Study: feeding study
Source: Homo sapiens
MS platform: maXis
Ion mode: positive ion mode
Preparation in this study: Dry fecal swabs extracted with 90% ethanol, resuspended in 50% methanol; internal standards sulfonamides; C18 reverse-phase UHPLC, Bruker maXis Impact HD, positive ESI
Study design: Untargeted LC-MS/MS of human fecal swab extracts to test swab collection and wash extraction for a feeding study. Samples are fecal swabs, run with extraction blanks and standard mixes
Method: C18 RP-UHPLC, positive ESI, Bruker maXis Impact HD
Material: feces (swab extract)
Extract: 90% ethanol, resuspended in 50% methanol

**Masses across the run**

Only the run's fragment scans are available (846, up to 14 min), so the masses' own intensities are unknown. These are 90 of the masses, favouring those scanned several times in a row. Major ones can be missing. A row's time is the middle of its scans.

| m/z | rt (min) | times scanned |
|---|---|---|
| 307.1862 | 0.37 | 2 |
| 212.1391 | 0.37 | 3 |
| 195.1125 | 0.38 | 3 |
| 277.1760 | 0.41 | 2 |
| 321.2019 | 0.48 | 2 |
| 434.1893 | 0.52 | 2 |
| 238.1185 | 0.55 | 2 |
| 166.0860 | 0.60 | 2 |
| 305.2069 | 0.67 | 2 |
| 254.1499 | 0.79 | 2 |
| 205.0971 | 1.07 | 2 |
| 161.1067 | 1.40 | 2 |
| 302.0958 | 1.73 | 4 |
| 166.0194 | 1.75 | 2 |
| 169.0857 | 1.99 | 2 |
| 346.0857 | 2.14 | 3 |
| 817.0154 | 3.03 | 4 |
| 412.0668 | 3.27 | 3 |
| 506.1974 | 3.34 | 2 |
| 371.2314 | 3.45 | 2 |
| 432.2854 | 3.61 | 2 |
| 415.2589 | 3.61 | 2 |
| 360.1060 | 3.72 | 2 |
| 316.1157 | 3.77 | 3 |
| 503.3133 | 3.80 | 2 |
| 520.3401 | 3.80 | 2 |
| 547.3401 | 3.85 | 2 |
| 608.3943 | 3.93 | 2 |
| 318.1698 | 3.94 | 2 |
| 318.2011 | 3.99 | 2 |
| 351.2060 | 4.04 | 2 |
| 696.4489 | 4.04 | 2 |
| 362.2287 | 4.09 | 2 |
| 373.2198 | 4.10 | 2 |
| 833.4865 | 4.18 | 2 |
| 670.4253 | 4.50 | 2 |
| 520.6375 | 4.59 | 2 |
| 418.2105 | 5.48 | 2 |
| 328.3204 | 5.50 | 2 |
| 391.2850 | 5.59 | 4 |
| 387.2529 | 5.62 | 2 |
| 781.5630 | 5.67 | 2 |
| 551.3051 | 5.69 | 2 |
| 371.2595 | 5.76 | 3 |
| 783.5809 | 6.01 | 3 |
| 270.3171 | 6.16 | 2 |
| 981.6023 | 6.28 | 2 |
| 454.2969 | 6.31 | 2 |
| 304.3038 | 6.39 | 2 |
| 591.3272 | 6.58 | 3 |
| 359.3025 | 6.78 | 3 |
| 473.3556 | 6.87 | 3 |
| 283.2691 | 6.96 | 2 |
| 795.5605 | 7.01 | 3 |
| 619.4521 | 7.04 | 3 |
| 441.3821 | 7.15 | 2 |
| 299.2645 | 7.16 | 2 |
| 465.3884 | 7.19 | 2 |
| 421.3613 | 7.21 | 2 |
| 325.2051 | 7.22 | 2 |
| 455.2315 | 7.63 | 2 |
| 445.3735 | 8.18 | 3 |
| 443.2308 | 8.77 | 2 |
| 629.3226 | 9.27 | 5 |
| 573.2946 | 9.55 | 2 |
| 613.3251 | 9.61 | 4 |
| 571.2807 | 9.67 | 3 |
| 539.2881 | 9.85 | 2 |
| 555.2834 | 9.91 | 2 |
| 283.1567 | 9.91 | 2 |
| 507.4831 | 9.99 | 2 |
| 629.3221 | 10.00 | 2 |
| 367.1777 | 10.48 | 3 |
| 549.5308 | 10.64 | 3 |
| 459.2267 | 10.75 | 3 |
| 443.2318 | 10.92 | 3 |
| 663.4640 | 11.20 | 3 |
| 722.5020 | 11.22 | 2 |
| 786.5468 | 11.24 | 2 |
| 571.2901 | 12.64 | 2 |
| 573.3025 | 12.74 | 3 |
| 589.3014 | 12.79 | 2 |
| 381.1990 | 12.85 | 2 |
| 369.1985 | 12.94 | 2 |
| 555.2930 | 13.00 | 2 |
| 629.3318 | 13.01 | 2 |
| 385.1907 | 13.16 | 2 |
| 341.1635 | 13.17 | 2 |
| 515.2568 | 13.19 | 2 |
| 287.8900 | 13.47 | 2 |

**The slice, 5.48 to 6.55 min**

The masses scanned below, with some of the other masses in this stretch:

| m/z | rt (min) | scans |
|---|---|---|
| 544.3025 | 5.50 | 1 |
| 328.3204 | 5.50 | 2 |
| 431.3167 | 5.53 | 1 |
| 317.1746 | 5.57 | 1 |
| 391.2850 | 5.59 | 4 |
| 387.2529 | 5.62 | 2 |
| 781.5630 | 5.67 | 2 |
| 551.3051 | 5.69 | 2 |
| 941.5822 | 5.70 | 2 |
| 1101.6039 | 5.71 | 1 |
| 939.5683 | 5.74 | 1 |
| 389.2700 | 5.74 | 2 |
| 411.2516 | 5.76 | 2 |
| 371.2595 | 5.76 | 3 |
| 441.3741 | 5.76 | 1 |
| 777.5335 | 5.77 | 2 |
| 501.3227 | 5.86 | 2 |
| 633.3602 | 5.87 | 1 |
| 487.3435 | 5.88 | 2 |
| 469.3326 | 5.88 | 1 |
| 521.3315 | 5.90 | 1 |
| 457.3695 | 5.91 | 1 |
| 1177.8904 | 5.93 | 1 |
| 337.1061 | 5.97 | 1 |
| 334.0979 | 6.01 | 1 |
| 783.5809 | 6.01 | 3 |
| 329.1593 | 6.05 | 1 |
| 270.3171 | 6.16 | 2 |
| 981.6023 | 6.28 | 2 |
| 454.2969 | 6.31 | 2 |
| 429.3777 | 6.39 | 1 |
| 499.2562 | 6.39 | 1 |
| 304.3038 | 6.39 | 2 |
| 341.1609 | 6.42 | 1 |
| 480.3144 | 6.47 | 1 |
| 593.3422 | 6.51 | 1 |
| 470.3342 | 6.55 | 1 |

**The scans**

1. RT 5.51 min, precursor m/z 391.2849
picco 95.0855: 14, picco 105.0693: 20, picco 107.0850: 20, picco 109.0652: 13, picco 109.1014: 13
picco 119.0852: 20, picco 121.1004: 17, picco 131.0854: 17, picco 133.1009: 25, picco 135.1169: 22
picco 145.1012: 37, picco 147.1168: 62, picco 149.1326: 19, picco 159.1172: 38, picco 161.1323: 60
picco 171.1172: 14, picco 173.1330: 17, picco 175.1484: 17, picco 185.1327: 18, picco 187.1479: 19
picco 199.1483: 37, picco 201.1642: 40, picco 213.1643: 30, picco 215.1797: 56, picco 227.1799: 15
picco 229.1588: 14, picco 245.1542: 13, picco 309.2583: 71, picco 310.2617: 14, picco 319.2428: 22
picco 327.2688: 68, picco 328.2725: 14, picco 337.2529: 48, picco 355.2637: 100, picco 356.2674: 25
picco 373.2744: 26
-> Neutral formula C24H38O4 ([M+H]+); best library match 12-Ketolithocholic acid, SMILES C12CC(=O)C3(C)C(C(C)CCC(=O)O)CCC3C1CCC1CC(O)CCC12C.
Peak formulas, by exact mass: 373.2744: C24H37O3+ loss of H2O; 355.2637: C24H35O2+ loss of 2 H2O; 337.2529: C24H33O+ loss of 3 H2O; 327.2688: C23H35O+ loss of CH2O2 + H2O; 319.2428: C24H31+; 309.2583: C23H33+; 245.1542: C16H21O2+ loss of C8H18O2; 229.1588: C16H21O+ loss of C8H18O3; 227.1799: C17H23+ loss of C7H16O4; 215.1797: C16H23+ loss of C8H16O4; 213.1643: C16H21+ loss of C8H18O4; 201.1642: C15H21+ loss of C9H18O4; 199.1483: C15H19+ loss of C9H20O4; 187.1479: C14H19+; 185.1327: C14H17+; 175.1484: C13H19+; 173.1330: C13H17+; 171.1172: C13H15+; 161.1323: C12H17+; 159.1172: C12H15+; 149.1326: C11H17+; 147.1168: C11H15+; 145.1012: C11H13+; 135.1169: C10H15+; 133.1009: C10H13+; 131.0854: C10H11+; 121.1004: C9H13+; 119.0852: C9H11+; 109.1014: C8H13+; 107.0850: C8H11+; 105.0693: C8H9+; 95.0855: C7H11+

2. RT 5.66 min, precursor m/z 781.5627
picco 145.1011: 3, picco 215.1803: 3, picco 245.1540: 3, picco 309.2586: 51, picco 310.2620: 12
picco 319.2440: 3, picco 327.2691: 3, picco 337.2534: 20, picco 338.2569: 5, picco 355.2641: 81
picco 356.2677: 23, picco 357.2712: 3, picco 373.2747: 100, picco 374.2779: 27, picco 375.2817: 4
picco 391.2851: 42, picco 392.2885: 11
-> Elutes with scan 1, and the two masses fit one molecule, C24H38O4, as [M+H]+ there and [2M+H]+ here. The ion is then C48H77O8+.
Peak formulas, by exact mass: 391.2851: C24H39O4+; 373.2747: C24H37O3+; 355.2641: C24H35O2+; 337.2534: C24H33O+; 309.2586: C23H33+

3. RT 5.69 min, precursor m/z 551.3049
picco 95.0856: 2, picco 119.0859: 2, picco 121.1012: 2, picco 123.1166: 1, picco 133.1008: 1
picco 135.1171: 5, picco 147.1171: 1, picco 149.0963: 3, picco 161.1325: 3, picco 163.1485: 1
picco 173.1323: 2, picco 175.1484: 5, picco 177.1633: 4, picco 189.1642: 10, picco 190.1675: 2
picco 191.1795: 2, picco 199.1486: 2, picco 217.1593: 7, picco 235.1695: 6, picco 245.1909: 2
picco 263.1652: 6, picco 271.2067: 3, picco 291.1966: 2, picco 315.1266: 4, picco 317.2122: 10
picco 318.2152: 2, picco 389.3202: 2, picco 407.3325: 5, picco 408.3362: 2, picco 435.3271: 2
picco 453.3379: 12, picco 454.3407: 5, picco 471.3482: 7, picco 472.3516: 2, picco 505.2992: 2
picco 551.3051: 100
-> Likely formula C30H46O7S ([M+H]+, ion C30H47O7S+). (p = 0.99). Likely class: Prenol lipids.
Possible structures for C30H46O7S [M+H]+ (probability): CC1(C(=O)O)CCC2(C)CCC3(C)C(=CC(=O)C4C5(C)CCC(OS(=O)(=O)O)C(C)(C)C5CCC43C)C2C1 (in silico) (20%); something else (80%)
Peak formulas, by exact mass: 551.3051: C30H47O7S+ (precursor); 505.2992: C29H45O5S+ loss of CH2O2; 471.3482: C30H47O4+ loss of SO3; 453.3379: C30H45O3+ loss of H2O4S; 435.3271: C27H47O2S+ loss of C3O5; 315.1266: C15H23O5S+; 199.1486: C15H19+; 191.1795: C14H23+; 189.1642: C14H21+; 177.1633: C13H21+; 175.1484: C13H19+; 173.1323: C13H17+; 163.1485: C12H19+; 161.1325: C12H17+; 149.0963: C10H13O+; 147.1171: C11H15+; 135.1171: C10H15+; 133.1008: C10H13+; 123.1166: C9H15+; 121.1012: C9H13+; 119.0859: C9H11+; 95.0856: C7H11+

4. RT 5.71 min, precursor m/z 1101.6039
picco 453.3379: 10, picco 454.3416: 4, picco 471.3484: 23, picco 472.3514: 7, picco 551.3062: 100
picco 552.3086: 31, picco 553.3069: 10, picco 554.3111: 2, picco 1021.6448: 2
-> Comes out with scan 3, and together they fit one molecule, C30H46O7S, as [M+H]+ there and [2M+H]+ here. That would make the ion C60H93O14S2+.

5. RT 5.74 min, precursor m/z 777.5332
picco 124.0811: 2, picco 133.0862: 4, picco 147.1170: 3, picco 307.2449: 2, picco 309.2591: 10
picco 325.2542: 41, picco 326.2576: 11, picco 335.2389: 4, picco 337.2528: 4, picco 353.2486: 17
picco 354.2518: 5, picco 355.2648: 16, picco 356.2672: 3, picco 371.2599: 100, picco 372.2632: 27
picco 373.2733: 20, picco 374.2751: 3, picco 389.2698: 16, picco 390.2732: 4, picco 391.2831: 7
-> Best ion formula, uncertain: C48H73O8+. This ion alone may not settle the call. (p = 0.84).
Peak formulas, by exact mass: 391.2831: C24H39O4+; 389.2698: C24H37O4+; 373.2733: C24H37O3+; 371.2599: C24H35O3+; 355.2648: C24H35O2+; 325.2542: C23H33O+; 309.2591: C23H33+

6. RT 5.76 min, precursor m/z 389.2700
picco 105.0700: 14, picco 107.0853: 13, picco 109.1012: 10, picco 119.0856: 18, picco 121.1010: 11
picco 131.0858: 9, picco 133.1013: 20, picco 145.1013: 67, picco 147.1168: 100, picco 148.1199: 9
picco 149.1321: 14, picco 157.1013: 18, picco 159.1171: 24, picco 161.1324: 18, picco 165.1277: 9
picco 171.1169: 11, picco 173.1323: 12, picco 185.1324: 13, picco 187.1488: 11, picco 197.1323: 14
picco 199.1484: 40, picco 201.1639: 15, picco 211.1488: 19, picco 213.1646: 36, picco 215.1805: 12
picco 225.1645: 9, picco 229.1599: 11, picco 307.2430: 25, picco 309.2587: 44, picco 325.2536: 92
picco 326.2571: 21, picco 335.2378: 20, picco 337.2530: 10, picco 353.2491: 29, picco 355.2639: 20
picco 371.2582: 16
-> Ion formula C24H37O4+; adduct and structure open. (p = 1.00).
Peak formulas, by exact mass: 371.2582: C24H35O3+ loss of H2O; 353.2491: C24H33O2+ loss of 2 H2O; 335.2378: C24H31O+ loss of 3 H2O; 325.2536: C23H33O+ loss of CH2O2 + H2O; 309.2587: C23H33+ loss of CH4O4; 307.2430: C23H31+; 229.1599: C16H21O+ loss of C8H16O3; 225.1645: C17H21+ loss of C7H16O4; 215.1805: C16H23+ loss of C8H14O4; 213.1646: C16H21+ loss of C8H16O4; 211.1488: C16H19+ loss of C8H18O4; 201.1639: C15H21+ loss of C9H16O4; 199.1484: C15H19+ loss of C9H18O4; 197.1323: C15H17+ loss of C9H20O4; 187.1488: C14H19+; 185.1324: C14H17+; 173.1323: C13H17+; 171.1169: C13H15+; 165.1277: C11H17O+; 161.1324: C12H17+; 159.1171: C12H15+; 157.1013: C12H13+; 149.1321: C11H17+; 147.1168: C11H15+; 145.1013: C11H13+; 133.1013: C10H13+; 131.0858: C10H11+; 121.1010: C9H13+; 119.0856: C9H11+; 109.1012: C8H13+; 107.0853: C8H11+; 105.0700: C8H9+

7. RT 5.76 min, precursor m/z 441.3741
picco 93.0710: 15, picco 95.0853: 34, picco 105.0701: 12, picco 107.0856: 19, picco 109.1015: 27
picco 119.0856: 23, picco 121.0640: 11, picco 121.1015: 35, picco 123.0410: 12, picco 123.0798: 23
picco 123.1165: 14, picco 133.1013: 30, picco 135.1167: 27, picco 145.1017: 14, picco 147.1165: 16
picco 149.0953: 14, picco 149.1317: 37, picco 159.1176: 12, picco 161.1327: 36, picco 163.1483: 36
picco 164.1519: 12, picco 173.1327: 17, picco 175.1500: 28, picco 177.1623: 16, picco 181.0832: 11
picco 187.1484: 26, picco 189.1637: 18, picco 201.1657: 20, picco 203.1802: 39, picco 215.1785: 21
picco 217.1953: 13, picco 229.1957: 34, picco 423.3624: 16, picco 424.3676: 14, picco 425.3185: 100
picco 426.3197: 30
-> Ion formula C30H49O2+; adduct and structure open. (p = 0.99).
Peak formulas, by exact mass: 423.3624: C30H47O+ loss of H2O; 229.1957: C17H25+; 217.1953: C16H25+; 215.1785: C16H23+; 203.1802: C15H23+; 189.1637: C14H21+; 187.1484: C14H19+; 177.1623: C13H21+; 173.1327: C13H17+; 163.1483: C12H19+; 161.1327: C12H17+; 159.1176: C12H15+; 149.1317: C11H17+; 149.0953: C10H13O+; 147.1165: C11H15+; 145.1017: C11H13+; 135.1167: C10H15+; 133.1013: C10H13+; 123.1165: C9H15+; 121.1015: C9H13+; 121.0640: C8H9O+; 119.0856: C9H11+; 109.1015: C8H13+; 107.0856: C8H11+; 105.0701: C8H9+; 95.0853: C7H11+; 93.0710: C7H9+

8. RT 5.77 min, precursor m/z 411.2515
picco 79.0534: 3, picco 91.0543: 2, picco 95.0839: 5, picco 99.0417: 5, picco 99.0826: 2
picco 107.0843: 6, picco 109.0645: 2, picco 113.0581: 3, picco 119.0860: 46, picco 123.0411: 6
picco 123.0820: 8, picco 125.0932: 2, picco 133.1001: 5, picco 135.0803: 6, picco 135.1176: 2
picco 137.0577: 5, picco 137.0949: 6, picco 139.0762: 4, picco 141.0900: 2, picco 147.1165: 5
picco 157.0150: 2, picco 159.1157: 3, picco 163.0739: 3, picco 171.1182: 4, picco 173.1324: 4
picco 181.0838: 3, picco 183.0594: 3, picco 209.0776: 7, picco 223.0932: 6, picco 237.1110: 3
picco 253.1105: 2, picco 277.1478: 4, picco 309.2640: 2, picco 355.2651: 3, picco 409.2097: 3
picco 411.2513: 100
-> Best ion formula, uncertain: C24H36NaO4+. This ion alone may not settle the call. (p = 0.76).
Peak formulas, by exact mass: 411.2513: C24H36NaO4+ (precursor); 223.0932: C10H16NaO4+ loss of C14H20; 209.0776: C9H14NaO4+; 173.1324: C13H17+; 171.1182: C13H15+; 147.1165: C11H15+; 139.0762: C8H11O2+; 135.1176: C10H15+; 135.0803: C9H11O+; 125.0932: C6H14NaO+; 123.0411: C5H8NaO2+; 119.0860: C9H11+; 109.0645: C7H9O+; 99.0417: C3H8NaO2+; 91.0543: C7H7+

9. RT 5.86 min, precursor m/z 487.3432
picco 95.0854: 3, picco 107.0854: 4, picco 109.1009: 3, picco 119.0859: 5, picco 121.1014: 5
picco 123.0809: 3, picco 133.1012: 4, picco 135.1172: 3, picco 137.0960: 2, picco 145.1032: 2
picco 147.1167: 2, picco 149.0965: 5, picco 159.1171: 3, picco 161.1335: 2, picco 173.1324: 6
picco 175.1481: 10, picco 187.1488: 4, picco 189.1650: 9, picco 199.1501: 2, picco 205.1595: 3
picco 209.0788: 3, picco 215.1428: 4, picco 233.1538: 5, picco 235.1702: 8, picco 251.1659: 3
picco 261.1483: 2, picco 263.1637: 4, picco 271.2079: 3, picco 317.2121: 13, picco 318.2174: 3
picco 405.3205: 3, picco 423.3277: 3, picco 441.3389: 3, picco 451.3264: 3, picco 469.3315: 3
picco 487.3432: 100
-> Likely formula C30H46O5 ([M+H]+, ion C30H47O5+). (p = 0.94). Likely class: Prenol lipids.
Peak formulas, by exact mass: 487.3432: C30H47O5+ (precursor); 469.3315: C30H45O4+ loss of H2O; 441.3389: C29H45O3+ loss of CH2O2; 423.3277: C29H43O2+ loss of CH2O2 + H2O; 317.2121: C20H29O3+ loss of C10H18O2; 271.2079: C19H27O+; 263.1637: C16H23O3+; 261.1483: C16H21O3+; 251.1659: C15H23O3+; 235.1702: C15H23O2+; 233.1538: C15H21O2+; 215.1428: C15H19O+; 209.0788: C11H13O4+; 205.1595: C14H21O+; 189.1650: C14H21+; 187.1488: C14H19+; 175.1481: C13H19+; 173.1324: C13H17+; 161.1335: C12H17+; 159.1171: C12H15+; 149.0965: C10H13O+; 147.1167: C11H15+; 137.0960: C9H13O+; 135.1172: C10H15+; 133.1012: C10H13+; 121.1014: C9H13+; 119.0859: C9H11+; 109.1009: C8H13+; 107.0854: C8H11+; 95.0854: C7H11+

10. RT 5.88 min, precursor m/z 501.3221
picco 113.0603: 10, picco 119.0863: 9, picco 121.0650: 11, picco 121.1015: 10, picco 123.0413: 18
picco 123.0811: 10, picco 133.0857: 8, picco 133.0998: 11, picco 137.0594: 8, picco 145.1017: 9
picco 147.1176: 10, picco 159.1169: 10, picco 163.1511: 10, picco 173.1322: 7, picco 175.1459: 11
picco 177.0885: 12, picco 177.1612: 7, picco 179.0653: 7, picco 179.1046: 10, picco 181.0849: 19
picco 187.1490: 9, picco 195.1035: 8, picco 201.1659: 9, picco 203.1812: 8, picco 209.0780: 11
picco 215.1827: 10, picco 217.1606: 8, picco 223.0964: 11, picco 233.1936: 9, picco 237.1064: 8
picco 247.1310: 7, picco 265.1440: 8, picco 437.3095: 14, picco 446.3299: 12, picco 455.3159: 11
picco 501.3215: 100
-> Best ion formula, uncertain: C30H45O6+. (p = 0.56).
Peak formulas, by exact mass: 501.3215: C30H45O6+ (precursor); 455.3159: C29H43O4+ loss of CH2O2; 265.1440: C15H21O4+; 247.1310: C15H19O3+; 223.0964: C12H15O4+; 217.1606: C15H21O+; 209.0780: C11H13O4+; 203.1812: C15H23+; 187.1490: C14H19+; 181.0849: C10H13O3+; 179.1046: C11H15O2+; 177.0885: C11H13O2+; 175.1459: C13H19+; 173.1322: C13H17+; 159.1169: C12H15+; 147.1176: C11H15+; 145.1017: C11H13+; 137.0594: C8H9O2+; 133.0998: C10H13+; 121.1015: C9H13+; 121.0650: C8H9O+; 119.0863: C9H11+; 113.0603: C6H9O2+

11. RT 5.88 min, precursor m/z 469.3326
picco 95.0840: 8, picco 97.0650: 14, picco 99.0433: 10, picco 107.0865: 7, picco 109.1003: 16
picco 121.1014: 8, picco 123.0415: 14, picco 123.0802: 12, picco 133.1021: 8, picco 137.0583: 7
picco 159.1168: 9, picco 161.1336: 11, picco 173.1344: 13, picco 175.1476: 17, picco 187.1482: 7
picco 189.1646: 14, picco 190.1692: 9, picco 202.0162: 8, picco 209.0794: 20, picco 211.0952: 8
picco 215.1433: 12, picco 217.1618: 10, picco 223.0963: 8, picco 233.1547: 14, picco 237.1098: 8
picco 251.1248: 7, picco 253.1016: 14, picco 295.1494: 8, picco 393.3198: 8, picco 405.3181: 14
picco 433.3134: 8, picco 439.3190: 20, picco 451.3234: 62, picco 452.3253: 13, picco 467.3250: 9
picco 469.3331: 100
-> Appears at about the same time as scan 9, and the two masses fit one molecule, C30H46O5, as [M+H]+ there and [M+H-H2O]+ here. That would make the ion C30H45O4+.
Possible structures for C30H44O4 [M+H]+ (probability): 3-oxoglycyrrhetinic acid, CC1(C(=O)O)CCC2(C)CCC3(C)C(=CC(=O)C4C5(C)CCC(=O)C(C)(C)C5CCC43C)C2C1 (30%); something else (70%)
Peak formulas, by exact mass: 469.3331: C30H45O4+ (precursor); 451.3234: C30H43O3+ loss of H2O; 439.3190: C29H43O3+ loss of CH2O; 433.3134: C30H41O2+ loss of 2 H2O; 405.3181: C29H41O+ loss of CH2O2 + H2O; 251.1248: C14H19O4+; 237.1098: C13H17O4+; 233.1547: C15H21O2+; 223.0963: C12H15O4+; 215.1433: C15H19O+; 211.0952: C11H15O4+; 209.0794: C11H13O4+; 189.1646: C14H21+; 187.1482: C14H19+; 175.1476: C13H19+; 161.1336: C12H17+; 159.1168: C12H15+; 137.0583: C8H9O2+; 133.1021: C10H13+; 121.1014: C9H13+; 109.1003: C8H13+; 107.0865: C8H11+; 99.0433: C5H7O2+; 97.0650: C6H9O+; 95.0840: C7H11+

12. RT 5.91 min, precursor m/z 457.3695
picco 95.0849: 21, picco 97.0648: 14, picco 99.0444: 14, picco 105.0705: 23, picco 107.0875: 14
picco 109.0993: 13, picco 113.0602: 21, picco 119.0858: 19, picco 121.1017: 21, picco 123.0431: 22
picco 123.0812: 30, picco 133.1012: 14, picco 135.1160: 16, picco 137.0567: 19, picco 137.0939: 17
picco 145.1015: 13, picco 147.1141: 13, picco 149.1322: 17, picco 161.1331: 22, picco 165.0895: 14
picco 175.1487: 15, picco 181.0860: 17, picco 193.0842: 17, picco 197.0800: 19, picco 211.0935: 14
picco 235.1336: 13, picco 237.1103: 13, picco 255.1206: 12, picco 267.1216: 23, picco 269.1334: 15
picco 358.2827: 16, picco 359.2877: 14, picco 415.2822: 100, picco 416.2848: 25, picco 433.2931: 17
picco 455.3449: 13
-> Best ion formula, uncertain: C30H49O3+. (p = 0.71).
Peak formulas, by exact mass: 235.1336: C14H19O3+; 193.0842: C11H13O3+; 181.0860: C10H13O3+; 175.1487: C13H19+; 165.0895: C10H13O2+; 161.1331: C12H17+; 149.1322: C11H17+; 145.1015: C11H13+; 137.0939: C9H13O+; 135.1160: C10H15+; 133.1012: C10H13+; 123.0431: C7H7O2+; 121.1017: C9H13+; 119.0858: C9H11+; 113.0602: C6H9O2+; 109.0993: C8H13+; 105.0705: C8H9+; 99.0444: C5H7O2+; 97.0648: C6H9O+; 95.0849: C7H11+

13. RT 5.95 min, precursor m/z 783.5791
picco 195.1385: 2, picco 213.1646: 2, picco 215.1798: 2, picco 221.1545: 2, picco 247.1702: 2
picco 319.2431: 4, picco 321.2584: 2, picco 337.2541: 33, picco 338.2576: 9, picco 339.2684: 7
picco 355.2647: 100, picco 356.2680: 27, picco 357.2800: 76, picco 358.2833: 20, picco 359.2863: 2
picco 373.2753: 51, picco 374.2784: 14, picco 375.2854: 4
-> [M+H]+ of C48H78O8; a weak lead is CC(CCC(=O)O)C1CCC2C3C(O)CC4CC(OC(=O)CCC(C)C5CCC6C7C(O)CC8CC(O)CCC8(C)C7CC(O)C56C)CCC4(C)C3CCC12C or something close to it. (p = 0.52).
Possible structures for C48H78O8 [M+H]+ (probability): CC(CCC(=O)O)C1CCC2C3C(O)CC4CC(OC(=O)CCC(C)C5CCC6C7C(O)CC8CC(O)CCC8(C)C7CC(O)C56C)CCC4(C)C3CCC12C (21%); CC(CCC(=O)OC1CCC2(C)C(C1)CC(O)C1C2CC(O)C2(C)C(C(C)CCC(=O)O)CCC12)C1CCC2C3CCC4CC(O)CCC4(C)C3CC(O)C12C (10%); CC(CCC(=O)OC1CCC2(C)C(C1)CC(O)C1C2CC(O)C2(C)C(C(C)CCC(=O)O)CCC12)C1CCC2C3C(O)CC4CC(O)CCC4(C)C3CCC12C (7%); something else (62%)
Peak formulas, by exact mass: 373.2753: C24H37O3+; 357.2800: C24H37O2+; 355.2647: C24H35O2+; 339.2684: C24H35O+; 319.2431: C24H31+

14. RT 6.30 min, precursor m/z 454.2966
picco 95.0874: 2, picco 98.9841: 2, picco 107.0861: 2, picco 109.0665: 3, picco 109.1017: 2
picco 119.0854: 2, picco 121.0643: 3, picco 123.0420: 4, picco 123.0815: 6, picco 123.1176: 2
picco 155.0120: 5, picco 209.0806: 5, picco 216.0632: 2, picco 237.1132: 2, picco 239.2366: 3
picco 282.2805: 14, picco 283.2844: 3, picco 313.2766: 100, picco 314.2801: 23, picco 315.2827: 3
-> Tentative: LPE 16:0 (C21H44NO7P, [M+H]+). The spectrum gives chain length, not branching or attachment site. Class: lysophosphatidylethanolamine.
Peak formulas, by exact mass: 313.2766: C19H37O3+ loss of C2H8NO4P; 282.2805: C18H36NO+ loss of C3H9O6P; 239.2366: C16H31O+; 123.1176: C9H15+; 109.1017: C8H13+

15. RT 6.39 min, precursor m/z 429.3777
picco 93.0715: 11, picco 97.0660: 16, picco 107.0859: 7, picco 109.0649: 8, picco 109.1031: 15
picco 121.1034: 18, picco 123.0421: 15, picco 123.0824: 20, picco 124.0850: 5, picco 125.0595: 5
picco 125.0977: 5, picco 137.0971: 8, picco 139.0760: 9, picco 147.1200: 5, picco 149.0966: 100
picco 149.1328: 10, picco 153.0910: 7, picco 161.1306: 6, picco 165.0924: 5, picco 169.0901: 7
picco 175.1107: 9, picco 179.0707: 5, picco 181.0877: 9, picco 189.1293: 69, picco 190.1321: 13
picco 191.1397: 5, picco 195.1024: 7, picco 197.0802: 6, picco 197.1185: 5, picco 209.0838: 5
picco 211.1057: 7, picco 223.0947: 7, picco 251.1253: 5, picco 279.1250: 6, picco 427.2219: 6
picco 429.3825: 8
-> Best ion formula, uncertain: C29H49O2+. A better scan would help confirm this. (p = 0.68).
Possible structures for C29H48O2 [M+H]+ (probability): CC(C)=CCCC(C)CCCC(C)CCCC1(C)CCc2c(C)c(O)c(C)c(C)c2O1 (6%); Cc1cc(C)c2c(c1C)OC(C)(CCCC(C)CCCC(C)CCCC1(C)CO1)CC2 (in silico) (4%); something else (90%)
Peak formulas, by exact mass: 175.1107: C12H15O+; 165.0924: C10H13O2+; 161.1306: C12H17+; 153.0910: C9H13O2+; 149.1328: C11H17+; 149.0966: C10H13O+; 139.0760: C8H11O2+; 137.0971: C9H13O+; 125.0977: C8H13O+; 125.0595: C7H9O2+; 123.0421: C7H7O2+; 109.0649: C7H9O+; 107.0859: C8H11+; 97.0660: C6H9O+; 93.0715: C7H9+

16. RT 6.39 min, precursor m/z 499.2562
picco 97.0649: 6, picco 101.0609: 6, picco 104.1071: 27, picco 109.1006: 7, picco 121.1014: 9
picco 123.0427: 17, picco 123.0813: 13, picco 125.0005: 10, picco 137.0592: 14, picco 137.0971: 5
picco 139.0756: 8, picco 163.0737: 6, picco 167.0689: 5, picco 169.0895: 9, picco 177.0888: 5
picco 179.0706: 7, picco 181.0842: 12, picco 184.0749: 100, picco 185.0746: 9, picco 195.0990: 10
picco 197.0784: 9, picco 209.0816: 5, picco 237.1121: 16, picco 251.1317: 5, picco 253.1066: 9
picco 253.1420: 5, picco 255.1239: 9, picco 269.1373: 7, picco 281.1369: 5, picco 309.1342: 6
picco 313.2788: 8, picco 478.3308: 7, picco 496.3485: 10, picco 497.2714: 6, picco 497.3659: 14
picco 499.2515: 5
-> By mass alone: 121.1014 C9H13+, 104.1071 C5H14NO+. No confident formula. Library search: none.

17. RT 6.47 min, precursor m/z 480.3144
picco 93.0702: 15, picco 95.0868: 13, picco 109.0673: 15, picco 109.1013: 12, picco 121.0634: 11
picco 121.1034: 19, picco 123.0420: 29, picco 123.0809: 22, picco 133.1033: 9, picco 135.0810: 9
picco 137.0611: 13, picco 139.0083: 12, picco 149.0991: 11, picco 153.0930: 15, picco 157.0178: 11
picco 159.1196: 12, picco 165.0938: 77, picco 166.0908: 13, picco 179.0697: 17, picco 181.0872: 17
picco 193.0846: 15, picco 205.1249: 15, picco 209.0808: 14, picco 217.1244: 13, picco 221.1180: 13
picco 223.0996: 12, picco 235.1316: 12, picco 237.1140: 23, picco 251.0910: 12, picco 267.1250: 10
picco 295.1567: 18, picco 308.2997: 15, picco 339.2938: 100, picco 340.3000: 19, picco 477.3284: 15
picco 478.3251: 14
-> Ion formula C23H47NO7P+; adduct and structure open. A better scan would help confirm this.

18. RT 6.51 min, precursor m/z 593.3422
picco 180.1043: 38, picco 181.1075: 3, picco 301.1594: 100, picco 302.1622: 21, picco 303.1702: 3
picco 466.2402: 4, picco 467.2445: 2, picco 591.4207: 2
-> Likely formula C33H44N4O6 ([M+H]+, ion C33H45N4O6+). (p = 0.99).
Peak formulas, by exact mass: 301.1594: C22H21O+

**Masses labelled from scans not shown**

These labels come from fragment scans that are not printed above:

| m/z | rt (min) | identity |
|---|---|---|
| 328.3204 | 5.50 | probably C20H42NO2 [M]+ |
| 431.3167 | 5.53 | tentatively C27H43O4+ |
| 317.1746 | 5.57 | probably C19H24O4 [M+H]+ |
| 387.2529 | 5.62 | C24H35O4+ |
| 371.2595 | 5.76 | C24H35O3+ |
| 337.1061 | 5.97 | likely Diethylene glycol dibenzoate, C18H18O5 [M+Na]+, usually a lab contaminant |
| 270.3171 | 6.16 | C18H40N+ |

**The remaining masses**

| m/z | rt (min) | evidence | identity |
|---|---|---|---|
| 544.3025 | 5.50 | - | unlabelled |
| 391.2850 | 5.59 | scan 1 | putatively 12-Ketolithocholic acid, C24H38O4 [M+H]+ |
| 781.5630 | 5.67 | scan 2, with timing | probably [2M+H]+ of the molecule that gives 391.2850 (putatively 12-Ketolithocholic acid) |
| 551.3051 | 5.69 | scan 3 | probably C30H46O7S [M+H]+ |
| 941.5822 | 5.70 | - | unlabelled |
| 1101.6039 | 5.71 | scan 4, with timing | probably [2M+H]+ of the molecule that gives 551.3051 (C30H46O7S) |
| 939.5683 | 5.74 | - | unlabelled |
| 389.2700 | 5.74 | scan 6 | C24H37O4+ |
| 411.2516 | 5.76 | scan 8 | tentatively C24H36NaO4+ |
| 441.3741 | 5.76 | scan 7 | C30H49O2+ |
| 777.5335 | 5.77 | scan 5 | tentatively C48H73O8+ |
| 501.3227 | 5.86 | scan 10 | tentatively C30H45O6+ |
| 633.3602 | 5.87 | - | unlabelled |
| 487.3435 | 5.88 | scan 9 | probably C30H46O5 [M+H]+ |
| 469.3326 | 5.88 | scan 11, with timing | probably [M+H-H2O]+ of the molecule that gives 487.3435 (C30H46O5) |
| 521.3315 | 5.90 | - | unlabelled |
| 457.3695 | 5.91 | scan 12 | tentatively C30H49O3+ |
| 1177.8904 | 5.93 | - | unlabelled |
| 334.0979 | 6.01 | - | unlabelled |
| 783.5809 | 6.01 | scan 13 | tentatively CC(CCC(=O)O)C1CCC2C3C(O)CC4CC(OC(=O)CCC(C)C5CCC6C7C(O)CC8CC(O)CCC8(C)C7CC(O)C56C)CCC4(C)C3CCC12C or an isomer, C48H78O8 [M+H]+ |
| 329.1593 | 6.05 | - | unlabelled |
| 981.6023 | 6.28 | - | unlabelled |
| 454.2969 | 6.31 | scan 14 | tentatively LPE 16:0 or an isomer, C21H44NO7P [M+H]+ |
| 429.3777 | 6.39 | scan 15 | tentatively C29H49O2+ |
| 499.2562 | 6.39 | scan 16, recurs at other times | unlabelled (perhaps background, or a peak's tail) |
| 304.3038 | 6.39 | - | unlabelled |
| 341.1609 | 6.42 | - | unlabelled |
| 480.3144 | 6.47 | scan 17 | probably C23H47NO7P+ |
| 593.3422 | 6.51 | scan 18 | probably C33H44N4O6 [M+H]+ |
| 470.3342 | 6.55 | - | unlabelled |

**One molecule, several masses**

- At 5.59 min, 2 masses probably come from one molecule, putatively 12-Ketolithocholic acid (C24H38O4): 391.2850 [M+H]+ and 781.5630 [2M+H]+.
- At 5.69 min, 2 masses probably come from one molecule, C30H46O7S: 551.3051 [M+H]+ and 1101.6039 [2M+H]+.
- At 5.88 min, 2 masses probably come from one molecule, C30H46O5: 487.3435 [M+H]+ and 469.3326 [M+H-H2O]+.